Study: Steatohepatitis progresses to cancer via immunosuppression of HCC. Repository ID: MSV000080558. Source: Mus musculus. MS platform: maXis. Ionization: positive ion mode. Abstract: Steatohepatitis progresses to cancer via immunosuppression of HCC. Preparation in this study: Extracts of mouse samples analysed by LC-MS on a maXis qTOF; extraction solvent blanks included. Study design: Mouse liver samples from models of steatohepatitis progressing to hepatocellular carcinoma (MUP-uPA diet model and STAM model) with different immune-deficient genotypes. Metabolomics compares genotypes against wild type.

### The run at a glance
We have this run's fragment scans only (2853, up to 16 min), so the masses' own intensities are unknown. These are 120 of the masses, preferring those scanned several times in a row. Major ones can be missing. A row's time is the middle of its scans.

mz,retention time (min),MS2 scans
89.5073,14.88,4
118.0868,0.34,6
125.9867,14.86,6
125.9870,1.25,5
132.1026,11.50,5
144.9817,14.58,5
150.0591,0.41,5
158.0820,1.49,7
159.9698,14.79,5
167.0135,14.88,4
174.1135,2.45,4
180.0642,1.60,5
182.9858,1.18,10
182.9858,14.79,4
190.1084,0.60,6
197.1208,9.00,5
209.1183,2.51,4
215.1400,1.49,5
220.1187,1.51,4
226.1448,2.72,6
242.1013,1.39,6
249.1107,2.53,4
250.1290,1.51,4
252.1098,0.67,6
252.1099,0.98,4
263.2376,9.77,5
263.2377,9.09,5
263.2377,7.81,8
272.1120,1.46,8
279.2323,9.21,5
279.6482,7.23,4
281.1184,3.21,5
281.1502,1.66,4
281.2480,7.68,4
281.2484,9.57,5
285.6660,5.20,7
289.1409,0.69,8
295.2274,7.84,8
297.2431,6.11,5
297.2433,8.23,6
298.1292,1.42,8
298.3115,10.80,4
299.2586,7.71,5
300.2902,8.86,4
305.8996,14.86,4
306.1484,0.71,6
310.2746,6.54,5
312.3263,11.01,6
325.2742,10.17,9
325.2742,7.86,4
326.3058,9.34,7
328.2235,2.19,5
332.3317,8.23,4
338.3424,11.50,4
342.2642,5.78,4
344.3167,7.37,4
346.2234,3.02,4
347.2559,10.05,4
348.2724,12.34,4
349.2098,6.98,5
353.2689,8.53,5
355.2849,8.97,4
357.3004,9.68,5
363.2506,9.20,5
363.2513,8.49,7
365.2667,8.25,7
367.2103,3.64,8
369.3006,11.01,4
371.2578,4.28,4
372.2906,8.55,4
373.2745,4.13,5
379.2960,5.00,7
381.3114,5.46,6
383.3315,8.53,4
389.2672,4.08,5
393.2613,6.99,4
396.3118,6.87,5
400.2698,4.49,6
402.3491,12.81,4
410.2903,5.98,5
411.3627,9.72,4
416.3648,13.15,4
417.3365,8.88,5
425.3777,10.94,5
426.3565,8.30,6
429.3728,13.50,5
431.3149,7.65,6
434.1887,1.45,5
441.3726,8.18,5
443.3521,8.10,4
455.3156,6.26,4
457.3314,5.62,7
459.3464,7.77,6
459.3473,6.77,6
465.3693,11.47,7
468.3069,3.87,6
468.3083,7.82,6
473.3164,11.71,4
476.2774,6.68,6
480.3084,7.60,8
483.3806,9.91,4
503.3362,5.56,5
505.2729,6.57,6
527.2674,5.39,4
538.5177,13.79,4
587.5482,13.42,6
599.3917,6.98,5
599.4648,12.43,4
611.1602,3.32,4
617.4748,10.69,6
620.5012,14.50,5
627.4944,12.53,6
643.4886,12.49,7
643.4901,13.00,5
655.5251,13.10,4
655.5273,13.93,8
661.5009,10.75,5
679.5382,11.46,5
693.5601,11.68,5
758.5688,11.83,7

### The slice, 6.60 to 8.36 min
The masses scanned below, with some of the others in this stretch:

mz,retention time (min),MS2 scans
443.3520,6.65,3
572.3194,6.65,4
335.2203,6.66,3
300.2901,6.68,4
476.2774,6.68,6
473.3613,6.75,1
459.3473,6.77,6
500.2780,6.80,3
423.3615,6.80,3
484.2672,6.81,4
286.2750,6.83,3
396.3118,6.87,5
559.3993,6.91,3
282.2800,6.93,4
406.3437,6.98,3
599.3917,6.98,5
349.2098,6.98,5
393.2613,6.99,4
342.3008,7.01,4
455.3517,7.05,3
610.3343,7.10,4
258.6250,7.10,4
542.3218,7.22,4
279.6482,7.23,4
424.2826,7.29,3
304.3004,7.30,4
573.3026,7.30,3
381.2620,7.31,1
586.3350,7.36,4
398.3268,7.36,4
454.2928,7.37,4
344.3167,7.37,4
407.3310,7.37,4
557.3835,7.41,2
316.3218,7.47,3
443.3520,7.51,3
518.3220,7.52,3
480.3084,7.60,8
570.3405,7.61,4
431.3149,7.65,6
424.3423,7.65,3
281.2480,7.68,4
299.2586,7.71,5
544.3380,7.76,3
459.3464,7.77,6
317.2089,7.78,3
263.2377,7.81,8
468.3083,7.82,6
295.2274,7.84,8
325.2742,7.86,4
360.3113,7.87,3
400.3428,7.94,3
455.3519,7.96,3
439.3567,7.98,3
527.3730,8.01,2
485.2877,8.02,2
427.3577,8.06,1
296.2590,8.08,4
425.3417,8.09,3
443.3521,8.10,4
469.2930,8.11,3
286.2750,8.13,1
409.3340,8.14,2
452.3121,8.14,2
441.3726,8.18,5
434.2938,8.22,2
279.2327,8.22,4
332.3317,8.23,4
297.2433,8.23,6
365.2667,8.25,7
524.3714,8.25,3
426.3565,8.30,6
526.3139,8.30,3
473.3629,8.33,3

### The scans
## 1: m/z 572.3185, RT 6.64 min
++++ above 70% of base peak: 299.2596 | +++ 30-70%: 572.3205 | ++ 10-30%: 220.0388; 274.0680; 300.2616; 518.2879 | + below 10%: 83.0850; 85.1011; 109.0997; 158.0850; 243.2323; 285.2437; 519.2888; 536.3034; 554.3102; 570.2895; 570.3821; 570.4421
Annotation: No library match. No formula scored well. Losses from the precursor: 3 H2O to 518.2879.

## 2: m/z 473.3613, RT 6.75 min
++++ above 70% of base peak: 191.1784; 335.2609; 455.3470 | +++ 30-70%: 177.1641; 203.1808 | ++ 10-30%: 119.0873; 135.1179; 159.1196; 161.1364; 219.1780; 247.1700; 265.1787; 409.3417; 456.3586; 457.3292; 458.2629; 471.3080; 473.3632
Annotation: Tentative composition C30H49O4+.

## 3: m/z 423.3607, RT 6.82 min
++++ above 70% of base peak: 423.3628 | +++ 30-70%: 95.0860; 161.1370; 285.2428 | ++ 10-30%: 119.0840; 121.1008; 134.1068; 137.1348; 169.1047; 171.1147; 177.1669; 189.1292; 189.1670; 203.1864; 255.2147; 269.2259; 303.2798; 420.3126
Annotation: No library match. No formula scored well. Low-mass fragments fit 121.1008 C9H13+, 95.0860 C7H11+.

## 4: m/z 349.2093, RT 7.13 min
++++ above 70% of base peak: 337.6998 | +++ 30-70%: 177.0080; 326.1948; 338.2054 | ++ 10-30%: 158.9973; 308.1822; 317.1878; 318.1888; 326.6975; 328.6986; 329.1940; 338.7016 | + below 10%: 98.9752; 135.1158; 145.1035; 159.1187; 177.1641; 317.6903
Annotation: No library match. No formula scored well.

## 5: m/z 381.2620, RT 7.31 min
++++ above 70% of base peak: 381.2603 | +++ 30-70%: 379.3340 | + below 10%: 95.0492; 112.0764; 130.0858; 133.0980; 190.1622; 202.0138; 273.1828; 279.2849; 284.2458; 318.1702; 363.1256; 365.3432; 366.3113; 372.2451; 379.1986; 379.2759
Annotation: Tentative composition C20H38NaO5+. Another ion of the same compound would help confirm this.

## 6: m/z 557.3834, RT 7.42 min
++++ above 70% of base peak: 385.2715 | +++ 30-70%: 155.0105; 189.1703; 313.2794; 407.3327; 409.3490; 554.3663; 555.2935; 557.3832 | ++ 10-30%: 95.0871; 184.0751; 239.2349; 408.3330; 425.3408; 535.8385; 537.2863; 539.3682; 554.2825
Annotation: Tentative composition C34H53O6+.

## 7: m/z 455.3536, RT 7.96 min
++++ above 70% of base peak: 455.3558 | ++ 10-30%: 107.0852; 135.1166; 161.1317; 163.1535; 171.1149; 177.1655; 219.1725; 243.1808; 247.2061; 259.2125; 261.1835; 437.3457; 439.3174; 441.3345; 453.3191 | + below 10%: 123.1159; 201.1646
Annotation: Tentative composition C30H47O3+.

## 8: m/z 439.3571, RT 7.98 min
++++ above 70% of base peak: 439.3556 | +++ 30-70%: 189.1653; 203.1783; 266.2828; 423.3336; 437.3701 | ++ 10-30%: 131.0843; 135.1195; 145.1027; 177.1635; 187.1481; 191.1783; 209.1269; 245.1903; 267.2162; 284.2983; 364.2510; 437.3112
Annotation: Composition C30H47O2+; not identified further.

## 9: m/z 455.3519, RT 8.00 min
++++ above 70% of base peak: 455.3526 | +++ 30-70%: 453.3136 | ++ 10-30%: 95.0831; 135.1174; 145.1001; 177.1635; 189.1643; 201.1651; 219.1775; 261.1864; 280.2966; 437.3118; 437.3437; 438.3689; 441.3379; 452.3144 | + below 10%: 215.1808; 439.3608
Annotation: Composition C30H47O3+; not identified further.

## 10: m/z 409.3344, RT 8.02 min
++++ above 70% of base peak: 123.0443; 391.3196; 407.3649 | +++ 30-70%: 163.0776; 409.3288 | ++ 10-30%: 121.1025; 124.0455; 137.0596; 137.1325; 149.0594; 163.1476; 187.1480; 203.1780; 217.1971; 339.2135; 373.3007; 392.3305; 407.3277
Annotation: Ion C25H45O4+, likely [M+H]+ of C25H44O4; structure open. This scan alone may not settle the call.
Peak formulas, by exact mass: 409.3288 C25H45O4+ precursor; 392.3305 C25H44O3+•; 391.3196 C25H43O3+ (H2O lost); 187.1480 C14H19+; 163.1476 C12H19+; 149.0594 C9H9O2+; 137.1325 C10H17+; 137.0596 C8H9O2+; 123.0443 C7H7O2+

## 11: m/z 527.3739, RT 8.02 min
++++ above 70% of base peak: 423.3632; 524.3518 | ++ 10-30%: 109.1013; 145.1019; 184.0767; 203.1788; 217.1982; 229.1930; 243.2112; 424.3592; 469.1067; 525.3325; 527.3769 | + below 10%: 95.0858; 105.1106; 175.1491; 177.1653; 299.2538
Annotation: Tentative composition C33H51O5+.

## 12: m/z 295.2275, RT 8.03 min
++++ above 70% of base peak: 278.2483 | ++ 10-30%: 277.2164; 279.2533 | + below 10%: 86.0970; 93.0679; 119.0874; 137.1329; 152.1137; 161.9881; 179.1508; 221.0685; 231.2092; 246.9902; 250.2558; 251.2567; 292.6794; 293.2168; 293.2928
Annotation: Tentative composition C18H31O3+. Some main peaks are unassigned, so the spectrum may be mixed.

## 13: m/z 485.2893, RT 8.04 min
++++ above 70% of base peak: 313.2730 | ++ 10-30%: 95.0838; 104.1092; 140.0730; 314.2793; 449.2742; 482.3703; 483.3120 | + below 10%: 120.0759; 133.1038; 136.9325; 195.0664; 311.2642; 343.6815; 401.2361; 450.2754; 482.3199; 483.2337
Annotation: Likely the lipid LPG 16:0 (C22H45O9P, [M+H]+).
Peak formulas, by exact mass: 313.2730 C19H37O3+ (C3H9O6P lost); 195.0664 C10H11O4+

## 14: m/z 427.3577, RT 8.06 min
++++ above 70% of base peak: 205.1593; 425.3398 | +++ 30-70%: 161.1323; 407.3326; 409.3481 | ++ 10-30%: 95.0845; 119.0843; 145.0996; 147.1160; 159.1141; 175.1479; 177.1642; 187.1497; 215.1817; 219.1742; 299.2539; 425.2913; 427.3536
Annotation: Composition C29H47O2+; not identified further.

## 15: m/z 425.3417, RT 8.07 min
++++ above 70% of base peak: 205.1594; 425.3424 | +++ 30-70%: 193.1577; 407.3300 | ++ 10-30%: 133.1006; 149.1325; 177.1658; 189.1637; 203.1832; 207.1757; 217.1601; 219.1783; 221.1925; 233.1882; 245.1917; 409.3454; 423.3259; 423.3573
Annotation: Ion C29H45O2+, likely [M+H]+ of C29H44O2; structure open. Likely class: Prenol lipids.
Peak formulas, by exact mass: 425.3424 C29H45O2+ precursor; 407.3300 C29H43O+ (H2O lost); 245.1917 C17H25O+ (C12H20O lost); 217.1601 C15H21O+; 207.1757 C14H23O+; 205.1594 C14H21O+; 189.1637 C14H21+; 149.1325 C11H17+; 133.1006 C10H13+

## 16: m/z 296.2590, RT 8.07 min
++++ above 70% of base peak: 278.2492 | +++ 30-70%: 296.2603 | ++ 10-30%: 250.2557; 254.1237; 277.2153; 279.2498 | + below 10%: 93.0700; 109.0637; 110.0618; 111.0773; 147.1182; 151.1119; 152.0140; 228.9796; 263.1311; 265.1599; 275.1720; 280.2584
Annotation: Tentative composition C18H34NO2+.
Peak formulas, by exact mass: 296.2603 C18H34NO2+ precursor; 278.2492 C18H32NO+ (H2O lost); 151.1119 C10H15O+ (C8H19NO lost)

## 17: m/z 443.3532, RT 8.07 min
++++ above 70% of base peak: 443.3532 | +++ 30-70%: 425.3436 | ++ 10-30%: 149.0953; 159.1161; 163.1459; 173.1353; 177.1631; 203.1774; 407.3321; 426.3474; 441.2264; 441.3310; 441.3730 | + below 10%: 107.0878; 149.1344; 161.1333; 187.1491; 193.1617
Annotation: Composition C29H47O3+; not identified further.

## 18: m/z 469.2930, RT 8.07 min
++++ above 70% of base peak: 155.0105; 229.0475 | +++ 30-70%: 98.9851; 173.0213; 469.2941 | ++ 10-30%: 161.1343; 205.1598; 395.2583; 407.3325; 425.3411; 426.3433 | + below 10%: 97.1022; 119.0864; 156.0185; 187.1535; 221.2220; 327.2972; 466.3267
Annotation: A weak lead: LPG O-16:1, C22H45O8P, [M+H]+.
Peak formulas, by exact mass: 469.2941 C22H46O8P+ precursor; 395.2583 C19H40O6P+ (C3H6O2 lost); 229.0475 C6H14O7P+; 205.1598 C14H21O+; 173.0213 C3H10O6P+; 155.0105 C3H8O5P+; 119.0864 C9H11+; 98.9851 H4O4P+; 97.1022 C7H13+

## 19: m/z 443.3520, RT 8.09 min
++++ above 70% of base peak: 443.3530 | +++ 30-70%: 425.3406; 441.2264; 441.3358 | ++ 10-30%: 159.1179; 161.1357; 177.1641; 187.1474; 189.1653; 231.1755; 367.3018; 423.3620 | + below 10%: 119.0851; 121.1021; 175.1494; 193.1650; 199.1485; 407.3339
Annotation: Composition C29H47O3+; not identified further.

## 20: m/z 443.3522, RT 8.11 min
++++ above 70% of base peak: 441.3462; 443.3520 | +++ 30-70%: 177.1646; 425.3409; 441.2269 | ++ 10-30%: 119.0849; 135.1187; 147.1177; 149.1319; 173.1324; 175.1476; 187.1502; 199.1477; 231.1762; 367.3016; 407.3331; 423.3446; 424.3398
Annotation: Composition C29H47O3+; not identified further.

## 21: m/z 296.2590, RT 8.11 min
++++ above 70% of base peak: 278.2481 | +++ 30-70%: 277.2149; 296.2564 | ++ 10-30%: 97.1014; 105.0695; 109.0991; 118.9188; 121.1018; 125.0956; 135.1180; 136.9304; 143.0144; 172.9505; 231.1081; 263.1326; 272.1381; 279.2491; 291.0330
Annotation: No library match. No formula scored well. Losses from the precursor: H2O to 278.2481. Low-mass fragments fit 135.1180 C10H15+, 121.1018 C9H13+, 97.1014 C7H13+.

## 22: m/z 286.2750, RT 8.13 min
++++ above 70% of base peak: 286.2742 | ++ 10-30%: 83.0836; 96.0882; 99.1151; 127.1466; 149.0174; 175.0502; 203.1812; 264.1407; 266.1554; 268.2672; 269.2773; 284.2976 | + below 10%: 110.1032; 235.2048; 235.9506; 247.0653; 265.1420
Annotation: Tentative composition C17H36NO2+. Some main peaks are unassigned, so the spectrum may be mixed.

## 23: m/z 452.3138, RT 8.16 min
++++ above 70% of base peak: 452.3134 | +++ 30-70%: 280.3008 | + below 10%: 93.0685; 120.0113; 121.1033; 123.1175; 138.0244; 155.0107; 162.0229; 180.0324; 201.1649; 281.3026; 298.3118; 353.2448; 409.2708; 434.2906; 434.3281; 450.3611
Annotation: Tentative composition C22H47NO6P+. This scan alone may not settle the call.
Peak formulas, by exact mass: 452.3134 C22H47NO6P+ precursor; 409.2708 C20H42O6P+ (C2H5N lost); 353.2448 C17H38O5P+ (C5H9NO lost); 298.3118 C19H40NO+ (C3H7O5P lost); 280.3008 C19H38N+ (C3H9O6P lost); 201.1649 C15H21+; 155.0107 C3H8O5P+; 123.1175 C9H15+

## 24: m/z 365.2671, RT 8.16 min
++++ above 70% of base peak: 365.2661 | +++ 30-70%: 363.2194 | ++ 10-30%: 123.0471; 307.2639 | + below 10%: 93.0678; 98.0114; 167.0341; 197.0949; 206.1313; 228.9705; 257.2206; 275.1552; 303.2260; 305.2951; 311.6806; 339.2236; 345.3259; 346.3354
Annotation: Tentative composition C20H38NaO4+. Another ion of the same compound would help confirm this.

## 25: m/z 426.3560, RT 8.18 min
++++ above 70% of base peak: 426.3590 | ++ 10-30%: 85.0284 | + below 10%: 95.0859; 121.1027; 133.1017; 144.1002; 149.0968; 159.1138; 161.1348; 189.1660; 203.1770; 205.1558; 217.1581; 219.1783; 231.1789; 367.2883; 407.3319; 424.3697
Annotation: Composition C25H48NO4+; not identified further. This scan alone may not settle the call.

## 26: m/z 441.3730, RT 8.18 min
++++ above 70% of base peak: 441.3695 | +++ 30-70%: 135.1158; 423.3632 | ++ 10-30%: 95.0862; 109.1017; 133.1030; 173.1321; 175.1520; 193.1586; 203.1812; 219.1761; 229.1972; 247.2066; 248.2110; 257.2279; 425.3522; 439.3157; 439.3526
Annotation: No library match. No formula scored well. Losses from the precursor: H2O to 423.3632. Low-mass fragments fit 173.1321 C13H17+, 109.1017 C8H13+, 95.0862 C7H11+.

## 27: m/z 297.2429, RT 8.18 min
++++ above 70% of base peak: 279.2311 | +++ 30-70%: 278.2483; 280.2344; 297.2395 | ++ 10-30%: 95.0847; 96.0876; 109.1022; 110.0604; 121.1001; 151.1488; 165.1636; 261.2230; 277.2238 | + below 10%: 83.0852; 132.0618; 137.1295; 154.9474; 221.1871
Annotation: Composition C18H33O3+; not identified further.

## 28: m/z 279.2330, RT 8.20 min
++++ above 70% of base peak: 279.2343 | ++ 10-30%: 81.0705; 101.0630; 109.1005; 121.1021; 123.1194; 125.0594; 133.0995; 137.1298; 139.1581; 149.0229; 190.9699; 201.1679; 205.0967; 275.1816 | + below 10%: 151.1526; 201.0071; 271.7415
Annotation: Composition C18H31O2+; not identified further. This scan alone may not settle the call.

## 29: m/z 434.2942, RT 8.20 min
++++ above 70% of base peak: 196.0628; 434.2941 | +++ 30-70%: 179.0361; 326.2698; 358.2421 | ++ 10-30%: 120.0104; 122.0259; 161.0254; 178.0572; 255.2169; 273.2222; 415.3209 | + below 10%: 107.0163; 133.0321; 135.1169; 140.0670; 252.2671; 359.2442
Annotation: Composition C22H44NO5S+; not identified further.

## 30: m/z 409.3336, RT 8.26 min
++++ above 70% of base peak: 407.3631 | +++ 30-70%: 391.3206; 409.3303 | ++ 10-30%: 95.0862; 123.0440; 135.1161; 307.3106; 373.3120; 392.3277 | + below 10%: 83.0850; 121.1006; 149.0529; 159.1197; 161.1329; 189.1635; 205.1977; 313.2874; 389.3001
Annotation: Tentative composition C25H45O4+. This scan alone may not settle the call.
Peak formulas, by exact mass: 409.3303 C25H45O4+ precursor; 392.3277 C25H44O3+•; 391.3206 C25H43O3+ (H2O lost); 373.3120 C25H41O2+ (2 H2O lost); 189.1635 C14H21+; 161.1329 C12H17+; 135.1161 C10H15+; 123.0440 C7H7O2+; 121.1006 C9H13+; 95.0862 C7H11+; 83.0850 C6H11+

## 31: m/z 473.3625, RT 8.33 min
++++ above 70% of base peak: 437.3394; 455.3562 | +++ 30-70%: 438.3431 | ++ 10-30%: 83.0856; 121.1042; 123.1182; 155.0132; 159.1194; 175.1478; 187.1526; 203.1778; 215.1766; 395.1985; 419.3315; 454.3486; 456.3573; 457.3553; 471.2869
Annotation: Composition C30H49O4+; not identified further.

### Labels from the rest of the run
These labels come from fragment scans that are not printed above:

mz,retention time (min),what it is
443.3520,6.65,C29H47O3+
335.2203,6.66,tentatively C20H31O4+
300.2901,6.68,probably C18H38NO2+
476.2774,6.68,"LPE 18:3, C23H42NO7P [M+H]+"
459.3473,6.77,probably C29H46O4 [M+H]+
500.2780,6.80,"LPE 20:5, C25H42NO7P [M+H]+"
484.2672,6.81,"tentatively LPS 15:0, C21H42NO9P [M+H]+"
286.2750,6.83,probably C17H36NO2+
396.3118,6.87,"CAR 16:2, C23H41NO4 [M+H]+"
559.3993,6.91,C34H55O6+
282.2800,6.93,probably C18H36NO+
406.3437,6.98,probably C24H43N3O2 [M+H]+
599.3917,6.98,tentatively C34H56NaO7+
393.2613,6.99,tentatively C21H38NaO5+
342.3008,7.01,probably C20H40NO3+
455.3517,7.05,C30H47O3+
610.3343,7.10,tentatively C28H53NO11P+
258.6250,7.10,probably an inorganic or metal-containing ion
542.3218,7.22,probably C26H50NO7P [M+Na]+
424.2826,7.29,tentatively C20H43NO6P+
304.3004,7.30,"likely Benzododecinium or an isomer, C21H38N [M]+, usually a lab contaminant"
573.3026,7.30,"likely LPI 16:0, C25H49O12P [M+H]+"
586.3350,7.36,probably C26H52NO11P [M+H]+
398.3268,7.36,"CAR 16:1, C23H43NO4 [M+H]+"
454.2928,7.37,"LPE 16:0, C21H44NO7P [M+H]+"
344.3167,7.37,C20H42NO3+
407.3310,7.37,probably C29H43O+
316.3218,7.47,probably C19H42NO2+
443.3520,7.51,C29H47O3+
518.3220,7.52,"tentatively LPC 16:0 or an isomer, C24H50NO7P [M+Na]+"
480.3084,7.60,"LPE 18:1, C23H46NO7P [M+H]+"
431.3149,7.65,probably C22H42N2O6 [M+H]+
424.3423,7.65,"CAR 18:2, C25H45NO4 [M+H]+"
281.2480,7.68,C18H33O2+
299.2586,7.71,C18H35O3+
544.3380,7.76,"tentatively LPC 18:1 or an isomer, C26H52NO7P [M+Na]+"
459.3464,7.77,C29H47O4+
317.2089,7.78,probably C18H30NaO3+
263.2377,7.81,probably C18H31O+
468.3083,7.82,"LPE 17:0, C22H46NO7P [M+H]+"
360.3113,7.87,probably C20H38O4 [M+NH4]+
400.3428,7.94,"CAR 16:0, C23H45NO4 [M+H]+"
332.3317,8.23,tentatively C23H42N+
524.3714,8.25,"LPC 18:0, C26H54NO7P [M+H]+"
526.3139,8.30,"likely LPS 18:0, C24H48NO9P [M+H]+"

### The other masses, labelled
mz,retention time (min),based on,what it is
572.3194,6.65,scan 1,no label
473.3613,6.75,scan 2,tentatively C30H49O4+
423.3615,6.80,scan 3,no label
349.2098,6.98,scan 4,no label
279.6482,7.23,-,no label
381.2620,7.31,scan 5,tentatively C20H38NaO5+
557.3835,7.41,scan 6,tentatively C34H53O6+
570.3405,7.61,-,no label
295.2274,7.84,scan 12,tentatively C18H31O3+ (the spectrum may be mixed)
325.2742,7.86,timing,probably [M+H-H2O]+ of the molecule that gives 360.3113 (C20H38O4)
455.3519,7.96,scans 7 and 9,tentatively C30H47O3+
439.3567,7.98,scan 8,probably C30H47O2+
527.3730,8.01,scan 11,tentatively C33H51O5+
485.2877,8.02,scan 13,"likely LPG 16:0, C22H45O9P [M+H]+"
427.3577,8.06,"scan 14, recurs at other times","probably C29H47O2+ (perhaps background, or a peak's tail)"
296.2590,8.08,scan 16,tentatively C18H34NO2+
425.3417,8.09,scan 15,probably C29H44O2 [M+H]+
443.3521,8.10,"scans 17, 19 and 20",probably C29H47O3+
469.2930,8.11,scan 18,"tentatively LPG O-16:1, C22H45O8P [M+H]+"
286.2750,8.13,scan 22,tentatively C17H36NO2+ (the spectrum may be mixed)
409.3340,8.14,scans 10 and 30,probably C25H44O4 [M+H]+
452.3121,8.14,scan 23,tentatively C22H47NO6P+
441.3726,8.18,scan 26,no label
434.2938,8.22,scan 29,probably C22H44NO5S+
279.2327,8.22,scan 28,probably C18H31O2+
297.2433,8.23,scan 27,probably C18H33O3+
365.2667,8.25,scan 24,tentatively C20H38NaO4+
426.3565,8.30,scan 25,probably C25H48NO4+
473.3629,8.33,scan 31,probably C30H49O4+

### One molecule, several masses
- At 7.87 min, 2 masses probably come from one molecule, C20H38O4: 360.3113 [M+NH4]+ and 325.2742 [M+H-H2O]+.